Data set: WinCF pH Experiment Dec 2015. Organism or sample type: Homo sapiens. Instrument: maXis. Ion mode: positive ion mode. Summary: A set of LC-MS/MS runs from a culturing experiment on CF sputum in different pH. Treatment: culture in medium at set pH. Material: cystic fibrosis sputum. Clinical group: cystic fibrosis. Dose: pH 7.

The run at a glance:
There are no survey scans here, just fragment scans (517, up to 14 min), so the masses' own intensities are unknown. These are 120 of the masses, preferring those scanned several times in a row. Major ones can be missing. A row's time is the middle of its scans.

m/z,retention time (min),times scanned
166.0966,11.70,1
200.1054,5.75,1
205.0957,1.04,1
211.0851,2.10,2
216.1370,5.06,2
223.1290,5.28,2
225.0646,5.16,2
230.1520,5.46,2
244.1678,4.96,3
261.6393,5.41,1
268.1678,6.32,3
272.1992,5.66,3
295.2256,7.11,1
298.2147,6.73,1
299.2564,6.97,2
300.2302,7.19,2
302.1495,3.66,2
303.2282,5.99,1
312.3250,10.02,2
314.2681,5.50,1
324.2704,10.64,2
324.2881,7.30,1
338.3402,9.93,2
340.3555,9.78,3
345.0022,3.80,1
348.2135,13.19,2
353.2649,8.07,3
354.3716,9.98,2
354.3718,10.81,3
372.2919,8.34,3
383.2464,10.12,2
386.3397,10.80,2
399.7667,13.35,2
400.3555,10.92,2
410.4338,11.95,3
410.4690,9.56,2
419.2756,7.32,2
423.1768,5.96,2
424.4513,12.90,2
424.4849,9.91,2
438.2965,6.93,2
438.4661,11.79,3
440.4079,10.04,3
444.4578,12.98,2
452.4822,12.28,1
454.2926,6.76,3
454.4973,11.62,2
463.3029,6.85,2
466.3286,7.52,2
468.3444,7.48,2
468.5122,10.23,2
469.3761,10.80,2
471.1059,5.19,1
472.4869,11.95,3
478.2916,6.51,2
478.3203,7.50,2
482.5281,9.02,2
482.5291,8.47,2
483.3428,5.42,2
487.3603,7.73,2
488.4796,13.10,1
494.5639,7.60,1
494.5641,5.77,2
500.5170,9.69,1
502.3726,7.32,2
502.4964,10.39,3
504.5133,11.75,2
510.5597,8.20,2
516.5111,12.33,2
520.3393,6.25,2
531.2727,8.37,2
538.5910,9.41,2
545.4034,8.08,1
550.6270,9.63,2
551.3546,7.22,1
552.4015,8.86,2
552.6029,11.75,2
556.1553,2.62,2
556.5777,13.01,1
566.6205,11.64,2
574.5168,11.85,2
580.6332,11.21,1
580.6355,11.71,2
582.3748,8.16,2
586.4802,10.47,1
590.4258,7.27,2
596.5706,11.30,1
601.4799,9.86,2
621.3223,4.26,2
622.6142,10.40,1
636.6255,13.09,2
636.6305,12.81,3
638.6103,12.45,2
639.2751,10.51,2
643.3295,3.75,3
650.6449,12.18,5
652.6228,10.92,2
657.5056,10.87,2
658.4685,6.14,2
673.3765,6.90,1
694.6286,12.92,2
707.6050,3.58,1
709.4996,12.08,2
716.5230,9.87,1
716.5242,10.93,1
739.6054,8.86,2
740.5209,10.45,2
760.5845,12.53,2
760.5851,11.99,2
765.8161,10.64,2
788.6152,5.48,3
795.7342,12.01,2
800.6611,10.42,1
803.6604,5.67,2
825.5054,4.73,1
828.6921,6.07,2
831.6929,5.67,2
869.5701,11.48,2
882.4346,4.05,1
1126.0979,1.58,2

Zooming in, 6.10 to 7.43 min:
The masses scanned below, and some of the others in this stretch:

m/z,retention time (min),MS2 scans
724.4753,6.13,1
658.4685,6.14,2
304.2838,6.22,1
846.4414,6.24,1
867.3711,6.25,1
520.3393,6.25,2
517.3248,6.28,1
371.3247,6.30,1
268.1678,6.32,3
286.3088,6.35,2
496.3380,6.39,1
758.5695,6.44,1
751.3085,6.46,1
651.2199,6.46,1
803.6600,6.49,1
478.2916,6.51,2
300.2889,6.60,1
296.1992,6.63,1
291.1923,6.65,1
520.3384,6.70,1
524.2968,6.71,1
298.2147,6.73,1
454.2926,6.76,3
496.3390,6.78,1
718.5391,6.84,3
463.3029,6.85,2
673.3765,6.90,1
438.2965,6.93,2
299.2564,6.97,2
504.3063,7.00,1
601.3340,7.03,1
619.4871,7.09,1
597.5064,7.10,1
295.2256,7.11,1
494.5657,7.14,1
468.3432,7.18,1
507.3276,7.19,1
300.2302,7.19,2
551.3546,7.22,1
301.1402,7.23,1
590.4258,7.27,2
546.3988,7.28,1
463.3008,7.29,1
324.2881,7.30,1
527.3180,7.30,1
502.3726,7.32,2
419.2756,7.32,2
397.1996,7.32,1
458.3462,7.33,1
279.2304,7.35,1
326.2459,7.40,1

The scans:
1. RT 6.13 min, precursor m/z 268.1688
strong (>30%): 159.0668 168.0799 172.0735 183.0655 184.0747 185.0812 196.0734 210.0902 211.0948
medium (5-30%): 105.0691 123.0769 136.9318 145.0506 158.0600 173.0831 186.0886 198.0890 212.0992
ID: Low-mass fragments fit 105.0691 C8H9+. Formula: undetermined. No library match.

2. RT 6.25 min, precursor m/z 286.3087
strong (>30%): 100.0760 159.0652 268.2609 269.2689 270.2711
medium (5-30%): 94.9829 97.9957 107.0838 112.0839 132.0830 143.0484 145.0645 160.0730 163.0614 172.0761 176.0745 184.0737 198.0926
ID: Best ion formula, uncertain: C18H40NO+. Some main peaks are unassigned, so the spectrum may be mixed.

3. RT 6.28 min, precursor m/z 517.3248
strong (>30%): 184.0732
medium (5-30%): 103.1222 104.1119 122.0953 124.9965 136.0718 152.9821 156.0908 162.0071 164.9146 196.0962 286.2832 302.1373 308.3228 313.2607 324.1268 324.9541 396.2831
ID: Low-mass fragments fit 103.1222 C5H15N2+. Formula: undetermined. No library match.

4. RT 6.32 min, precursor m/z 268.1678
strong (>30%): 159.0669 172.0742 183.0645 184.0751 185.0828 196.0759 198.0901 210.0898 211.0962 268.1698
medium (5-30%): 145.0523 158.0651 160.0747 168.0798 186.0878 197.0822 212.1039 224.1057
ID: Best formula C18H21NO as [M+H]+; not identified further.
Peak formulas, by exact mass:
145.0523 = C9H7NO+•
159.0669 = C10H9NO+•
160.0747 = C10H10NO+
168.0798 = C12H10N+
172.0742 = C11H10NO+
184.0751 = C12H10NO+
185.0828 = C12H11NO+•
196.0759 = C13H10NO+
198.0901 = C13H12NO+
210.0898 = C14H12NO+
224.1057 = C15H14NO+
268.1698 = C18H22NO+ (precursor)

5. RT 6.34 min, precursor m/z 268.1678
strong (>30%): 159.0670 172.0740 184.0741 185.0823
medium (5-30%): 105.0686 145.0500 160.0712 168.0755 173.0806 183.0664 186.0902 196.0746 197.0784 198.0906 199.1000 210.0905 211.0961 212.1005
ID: Candidate ion formulas, none certain: C18H22NO+, score 0.93. If right, neutral C18H21NO, [M+H]+. Under C18H22NO+: peaks explained: 210.0905 C14H12NO+, 198.0906 C13H12NO+, 196.0746 C13H10NO+, 186.0902 C12H12NO+, 172.0740 C11H10NO+, 105.0686 C8H9+. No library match.

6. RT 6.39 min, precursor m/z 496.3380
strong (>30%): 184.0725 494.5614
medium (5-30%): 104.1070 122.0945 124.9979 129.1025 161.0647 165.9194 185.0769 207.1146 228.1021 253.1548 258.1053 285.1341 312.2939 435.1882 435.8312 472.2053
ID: Lipid: LPC 16:0 (C24H50NO7P, [M+H]+). Branching and the place of the chain on the backbone are not determined.
Peak formulas, by exact mass:
104.1070 = C5H14NO+
184.0725 = C5H15NO4P+
253.1548 = C11H26O4P+

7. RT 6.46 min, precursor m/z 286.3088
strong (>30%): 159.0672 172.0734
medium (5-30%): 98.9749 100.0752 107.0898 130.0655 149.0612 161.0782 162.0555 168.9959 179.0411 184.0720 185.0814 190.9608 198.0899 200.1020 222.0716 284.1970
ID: Best ion formula, uncertain: C18H40NO+. Some main peaks are unassigned, so the spectrum may be mixed.

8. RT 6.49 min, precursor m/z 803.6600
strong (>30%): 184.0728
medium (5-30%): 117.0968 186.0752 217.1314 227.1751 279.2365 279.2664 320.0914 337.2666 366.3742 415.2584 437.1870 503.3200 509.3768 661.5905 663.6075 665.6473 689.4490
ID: A weak lead: SM 40:1;O3, C45H91N2O7P, [M+H]+. A better scan would help confirm this. Estimated probability 0.69.
Peak formulas, by exact mass:
184.0728 = C5H15NO4P+
217.1314 = C13H17N2O+
227.1751 = C12H23N2O2+
279.2664 = C19H35O+
366.3742 = C24H48NO+

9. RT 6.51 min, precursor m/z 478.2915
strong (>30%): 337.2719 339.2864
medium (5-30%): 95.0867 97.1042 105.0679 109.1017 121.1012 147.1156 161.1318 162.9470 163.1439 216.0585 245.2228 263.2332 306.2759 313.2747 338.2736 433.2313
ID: lysophosphatidylethanolamine; LPE 18:2; C23H44NO7P; [M+H]+.
Peak formulas, by exact mass:
109.1017 = C8H13+
121.1012 = C9H13+
147.1156 = C11H15+
161.1318 = C12H17+
306.2759 = C20H36NO+
337.2719 = C21H37O3+
339.2864 = C21H39O3+
433.2313 = C21H38O7P+

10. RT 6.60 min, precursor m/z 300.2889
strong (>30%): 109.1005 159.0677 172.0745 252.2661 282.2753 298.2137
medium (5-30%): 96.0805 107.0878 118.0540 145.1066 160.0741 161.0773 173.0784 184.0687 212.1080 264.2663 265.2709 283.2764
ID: Best ion formula, uncertain: C18H38NO2+. Some main peaks are unassigned, so the spectrum may be mixed.

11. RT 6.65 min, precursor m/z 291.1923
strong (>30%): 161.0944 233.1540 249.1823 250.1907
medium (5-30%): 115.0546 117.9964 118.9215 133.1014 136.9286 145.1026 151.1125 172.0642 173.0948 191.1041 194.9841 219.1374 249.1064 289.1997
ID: Losses from the precursor: C2H2O to 249.1823. Candidate ion formulas, none certain: C18H27O3+, score 0.37. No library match.

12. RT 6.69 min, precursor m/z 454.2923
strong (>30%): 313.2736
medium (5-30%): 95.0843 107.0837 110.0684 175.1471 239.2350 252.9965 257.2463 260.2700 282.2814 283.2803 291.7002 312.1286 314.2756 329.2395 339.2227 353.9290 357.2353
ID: Best ion formula, uncertain: C21H45NO7P+. Estimated probability 0.59. Class: Glycerophospholipids.
Peak formulas, by exact mass:
95.0843 = C7H11+
175.1471 = C13H19+
239.2350 = C16H31O+
257.2463 = C16H33O2+
313.2736 = C19H37O3+

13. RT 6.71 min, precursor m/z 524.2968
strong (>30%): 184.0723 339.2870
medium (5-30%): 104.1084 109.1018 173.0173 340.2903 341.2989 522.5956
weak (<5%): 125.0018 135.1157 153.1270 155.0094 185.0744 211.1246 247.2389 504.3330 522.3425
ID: Lipid LPS 18:1 (C24H46NO9P, [M+H]+); chains and positions are not fixed. Estimated probability 0.93.
Peak formulas, by exact mass:
109.1018 = C8H13+
135.1157 = C10H15+
153.1270 = C10H17O+
155.0094 = C3H8O5P+
184.0723 = C5H15NO4P+
339.2870 = C21H39O3+

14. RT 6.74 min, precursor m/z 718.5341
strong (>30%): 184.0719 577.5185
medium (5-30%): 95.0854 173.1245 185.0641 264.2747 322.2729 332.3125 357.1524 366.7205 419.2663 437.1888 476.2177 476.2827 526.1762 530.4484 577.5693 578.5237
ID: Ion formula C39H77NO8P+; adduct and structure open.

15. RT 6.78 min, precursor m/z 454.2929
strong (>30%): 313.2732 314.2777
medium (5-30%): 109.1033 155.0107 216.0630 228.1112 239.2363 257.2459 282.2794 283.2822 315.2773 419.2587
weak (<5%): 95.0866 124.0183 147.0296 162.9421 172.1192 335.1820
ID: Likely the lipid LPE 16:0 (C21H44NO7P, [M+H]+). Estimated probability 0.79.
Peak formulas, by exact mass:
155.0107 = C3H8O5P+
216.0630 = C5H15NO6P+
239.2363 = C16H31O+
257.2459 = C16H33O2+
282.2794 = C18H36NO+
313.2732 = C19H37O3+

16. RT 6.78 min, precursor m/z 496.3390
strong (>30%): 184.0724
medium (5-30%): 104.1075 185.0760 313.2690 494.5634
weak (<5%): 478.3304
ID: Level 3: LPC 16:0 | C24H50NO7P | [M+H]+.
Peak formulas, by exact mass:
104.1075 = C5H14NO+
184.0724 = C5H15NO4P+
478.3304 = C24H49NO6P+

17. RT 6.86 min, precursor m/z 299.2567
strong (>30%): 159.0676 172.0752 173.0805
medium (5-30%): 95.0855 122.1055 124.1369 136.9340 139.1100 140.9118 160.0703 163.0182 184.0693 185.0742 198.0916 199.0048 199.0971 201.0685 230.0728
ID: Low-mass fragments fit 95.0855 C7H11+. Formula: undetermined. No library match.

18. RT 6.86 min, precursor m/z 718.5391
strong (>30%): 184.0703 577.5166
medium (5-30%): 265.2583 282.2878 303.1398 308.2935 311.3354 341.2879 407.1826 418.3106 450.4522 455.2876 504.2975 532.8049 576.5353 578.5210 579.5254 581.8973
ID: Best ion formula, uncertain: C39H77NO8P+. A better scan would help confirm this.

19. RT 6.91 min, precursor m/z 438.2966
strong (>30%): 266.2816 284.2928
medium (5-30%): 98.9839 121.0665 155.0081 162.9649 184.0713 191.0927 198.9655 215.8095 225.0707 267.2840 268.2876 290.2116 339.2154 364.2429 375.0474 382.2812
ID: Best ion formula, uncertain: C21H45NO6P+. A better scan would help confirm this.

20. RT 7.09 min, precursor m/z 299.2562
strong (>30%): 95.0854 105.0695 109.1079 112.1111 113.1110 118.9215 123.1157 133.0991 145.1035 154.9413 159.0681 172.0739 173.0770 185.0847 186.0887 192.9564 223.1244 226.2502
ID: Best ion formula, uncertain: C18H35O3+. Some main peaks are unassigned, so the spectrum may be mixed.

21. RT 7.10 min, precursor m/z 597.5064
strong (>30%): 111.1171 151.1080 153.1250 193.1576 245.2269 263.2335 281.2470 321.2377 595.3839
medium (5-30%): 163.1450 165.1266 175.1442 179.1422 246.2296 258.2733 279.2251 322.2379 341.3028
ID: Best ion formula, uncertain: C36H69O6+. A better scan would help confirm this. Some main peaks are unassigned, so the spectrum may be mixed.

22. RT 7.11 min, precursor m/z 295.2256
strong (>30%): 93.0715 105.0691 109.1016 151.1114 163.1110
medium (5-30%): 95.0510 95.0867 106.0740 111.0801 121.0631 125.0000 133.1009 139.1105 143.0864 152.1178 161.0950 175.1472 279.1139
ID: Best ion formula, uncertain: C18H31O3+.

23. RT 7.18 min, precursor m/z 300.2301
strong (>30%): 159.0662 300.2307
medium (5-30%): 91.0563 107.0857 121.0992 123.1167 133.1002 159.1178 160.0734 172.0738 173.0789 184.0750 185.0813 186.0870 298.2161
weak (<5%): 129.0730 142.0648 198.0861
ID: [M+H]+ of C20H29NO; a weak lead is 2-Undecyl-4(1H)-quinolinone, CCCCCCCCCCCc1cc(=O)c2ccccc2[nH]1 or something close to it.

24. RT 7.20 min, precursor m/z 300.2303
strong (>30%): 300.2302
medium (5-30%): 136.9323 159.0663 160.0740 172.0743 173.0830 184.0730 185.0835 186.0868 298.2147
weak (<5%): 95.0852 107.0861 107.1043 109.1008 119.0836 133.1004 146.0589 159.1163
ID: Ion C20H30NO+, likely [M+H]+ of C20H29NO; structure open. Estimated probability 0.73. Class: Quinolines and derivatives.
Chance of each structure for C20H29NO [M+H]+:
0.43 2-Undecyl-4(1H)-quinolinone, CCCCCCCCCCCc1cc(=O)c2ccccc2[nH]1
0.57 none of these
Peak formulas, by exact mass:
95.0852 = C7H11+
107.0861 = C8H11+
109.1008 = C8H13+
133.1004 = C10H13+
146.0589 = C9H8NO+
159.0663 = C10H9NO+•
159.1163 = C12H15+
160.0740 = C10H10NO+
172.0743 = C11H10NO+
173.0830 = C11H11NO+•
300.2302 = C20H30NO+ (precursor)

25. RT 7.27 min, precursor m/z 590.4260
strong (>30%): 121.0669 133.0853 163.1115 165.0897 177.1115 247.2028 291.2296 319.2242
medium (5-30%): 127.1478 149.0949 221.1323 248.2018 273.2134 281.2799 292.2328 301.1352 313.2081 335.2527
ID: Best ion formula, uncertain: C31H60NO9+. A better scan would help confirm this. Estimated probability 0.73.
Peak formulas, by exact mass:
127.1478 = C9H19+
149.0949 = C10H13O+
163.1115 = C11H15O+
165.0897 = C10H13O2+
221.1323 = C17H17+
291.2296 = C19H31O2+
319.2242 = C20H31O3+

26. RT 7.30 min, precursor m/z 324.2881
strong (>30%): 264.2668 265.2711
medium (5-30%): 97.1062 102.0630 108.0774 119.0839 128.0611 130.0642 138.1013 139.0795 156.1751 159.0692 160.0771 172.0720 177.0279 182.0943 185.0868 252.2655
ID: Ion formula C20H38NO2+; adduct and structure open. Some main peaks are unassigned, so the spectrum may be mixed.

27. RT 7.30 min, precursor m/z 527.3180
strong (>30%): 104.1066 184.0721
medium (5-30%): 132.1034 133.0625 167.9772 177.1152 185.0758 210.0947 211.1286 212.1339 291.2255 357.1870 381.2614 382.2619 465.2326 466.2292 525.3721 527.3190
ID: Losses from the precursor: C6H10O4 to 381.2614. Low-mass fragments fit 104.1066 C5H14NO+. Possible markers: 104.1066 (choline). Formula: undetermined. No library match.

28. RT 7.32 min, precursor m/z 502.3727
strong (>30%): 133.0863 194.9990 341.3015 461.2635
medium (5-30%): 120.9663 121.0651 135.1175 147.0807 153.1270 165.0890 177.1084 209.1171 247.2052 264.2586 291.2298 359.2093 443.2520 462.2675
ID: Best ion formula, uncertain: C27H52NO7+. A better scan would help confirm this. Some main peaks are unassigned, so the spectrum may be mixed.

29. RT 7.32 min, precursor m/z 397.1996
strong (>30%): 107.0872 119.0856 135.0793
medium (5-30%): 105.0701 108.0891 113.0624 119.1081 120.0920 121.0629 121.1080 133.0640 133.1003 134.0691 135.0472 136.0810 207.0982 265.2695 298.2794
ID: Best ion formula, uncertain: C24H29O5+.

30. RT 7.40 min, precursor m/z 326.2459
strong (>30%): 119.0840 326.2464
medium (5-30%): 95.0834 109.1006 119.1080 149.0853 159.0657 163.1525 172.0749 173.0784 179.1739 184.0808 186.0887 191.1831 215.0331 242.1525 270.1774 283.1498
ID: Best ion formula, uncertain: C22H32NO+.

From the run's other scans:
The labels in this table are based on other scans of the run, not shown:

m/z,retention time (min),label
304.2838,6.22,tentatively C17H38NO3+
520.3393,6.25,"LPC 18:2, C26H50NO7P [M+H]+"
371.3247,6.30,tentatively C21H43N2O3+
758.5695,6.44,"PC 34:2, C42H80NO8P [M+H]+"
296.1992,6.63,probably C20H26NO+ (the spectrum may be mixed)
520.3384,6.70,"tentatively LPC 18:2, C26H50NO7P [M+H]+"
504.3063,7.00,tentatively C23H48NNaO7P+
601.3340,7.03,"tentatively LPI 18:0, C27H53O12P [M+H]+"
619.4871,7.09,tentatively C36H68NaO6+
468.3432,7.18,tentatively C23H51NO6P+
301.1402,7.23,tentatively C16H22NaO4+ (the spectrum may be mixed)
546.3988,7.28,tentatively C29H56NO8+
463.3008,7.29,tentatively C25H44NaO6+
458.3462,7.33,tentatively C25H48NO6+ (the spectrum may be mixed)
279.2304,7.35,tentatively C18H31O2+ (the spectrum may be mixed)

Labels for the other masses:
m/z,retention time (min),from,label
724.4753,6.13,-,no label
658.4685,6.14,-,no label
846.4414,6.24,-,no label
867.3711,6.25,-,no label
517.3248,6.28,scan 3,no label
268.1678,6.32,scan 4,probably C18H21NO [M+H]+
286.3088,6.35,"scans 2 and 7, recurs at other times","tentatively C18H40NO+ (the spectrum may be mixed) (perhaps background, or a peak's tail)"
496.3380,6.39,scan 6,"LPC 16:0, C24H50NO7P [M+H]+"
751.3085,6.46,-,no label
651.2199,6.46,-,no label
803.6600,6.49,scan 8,"tentatively SM 40:1;O3, C45H91N2O7P [M+H]+"
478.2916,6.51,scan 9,"LPE 18:2, C23H44NO7P [M+H]+"
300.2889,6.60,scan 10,tentatively C18H38NO2+ (the spectrum may be mixed)
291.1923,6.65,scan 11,no label
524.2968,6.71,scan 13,"LPS 18:1, C24H46NO9P [M+H]+"
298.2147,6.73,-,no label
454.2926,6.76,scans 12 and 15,"likely LPE 16:0, C21H44NO7P [M+H]+"
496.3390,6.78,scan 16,"LPC 16:0, C24H50NO7P [M+H]+"
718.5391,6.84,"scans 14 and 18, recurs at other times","probably C39H77NO8P+ (perhaps background, or a peak's tail)"
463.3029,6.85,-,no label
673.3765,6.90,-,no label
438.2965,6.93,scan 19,tentatively C21H45NO6P+
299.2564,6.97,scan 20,tentatively C18H35O3+ (the spectrum may be mixed)
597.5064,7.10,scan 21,tentatively C36H69O6+ (the spectrum may be mixed)
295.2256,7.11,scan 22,tentatively C18H31O3+
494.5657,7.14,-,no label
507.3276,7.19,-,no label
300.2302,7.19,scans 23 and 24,"tentatively 2-Undecyl-4(1H)-quinolinone or an isomer, C20H29NO [M+H]+"
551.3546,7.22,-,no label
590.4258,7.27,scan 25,tentatively C31H60NO9+
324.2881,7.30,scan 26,probably C20H38NO2+ (the spectrum may be mixed)
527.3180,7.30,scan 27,no label
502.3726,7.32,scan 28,tentatively C27H52NO7+ (the spectrum may be mixed)
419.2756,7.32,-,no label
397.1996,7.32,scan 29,tentatively C24H29O5+
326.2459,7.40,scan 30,tentatively C22H32NO+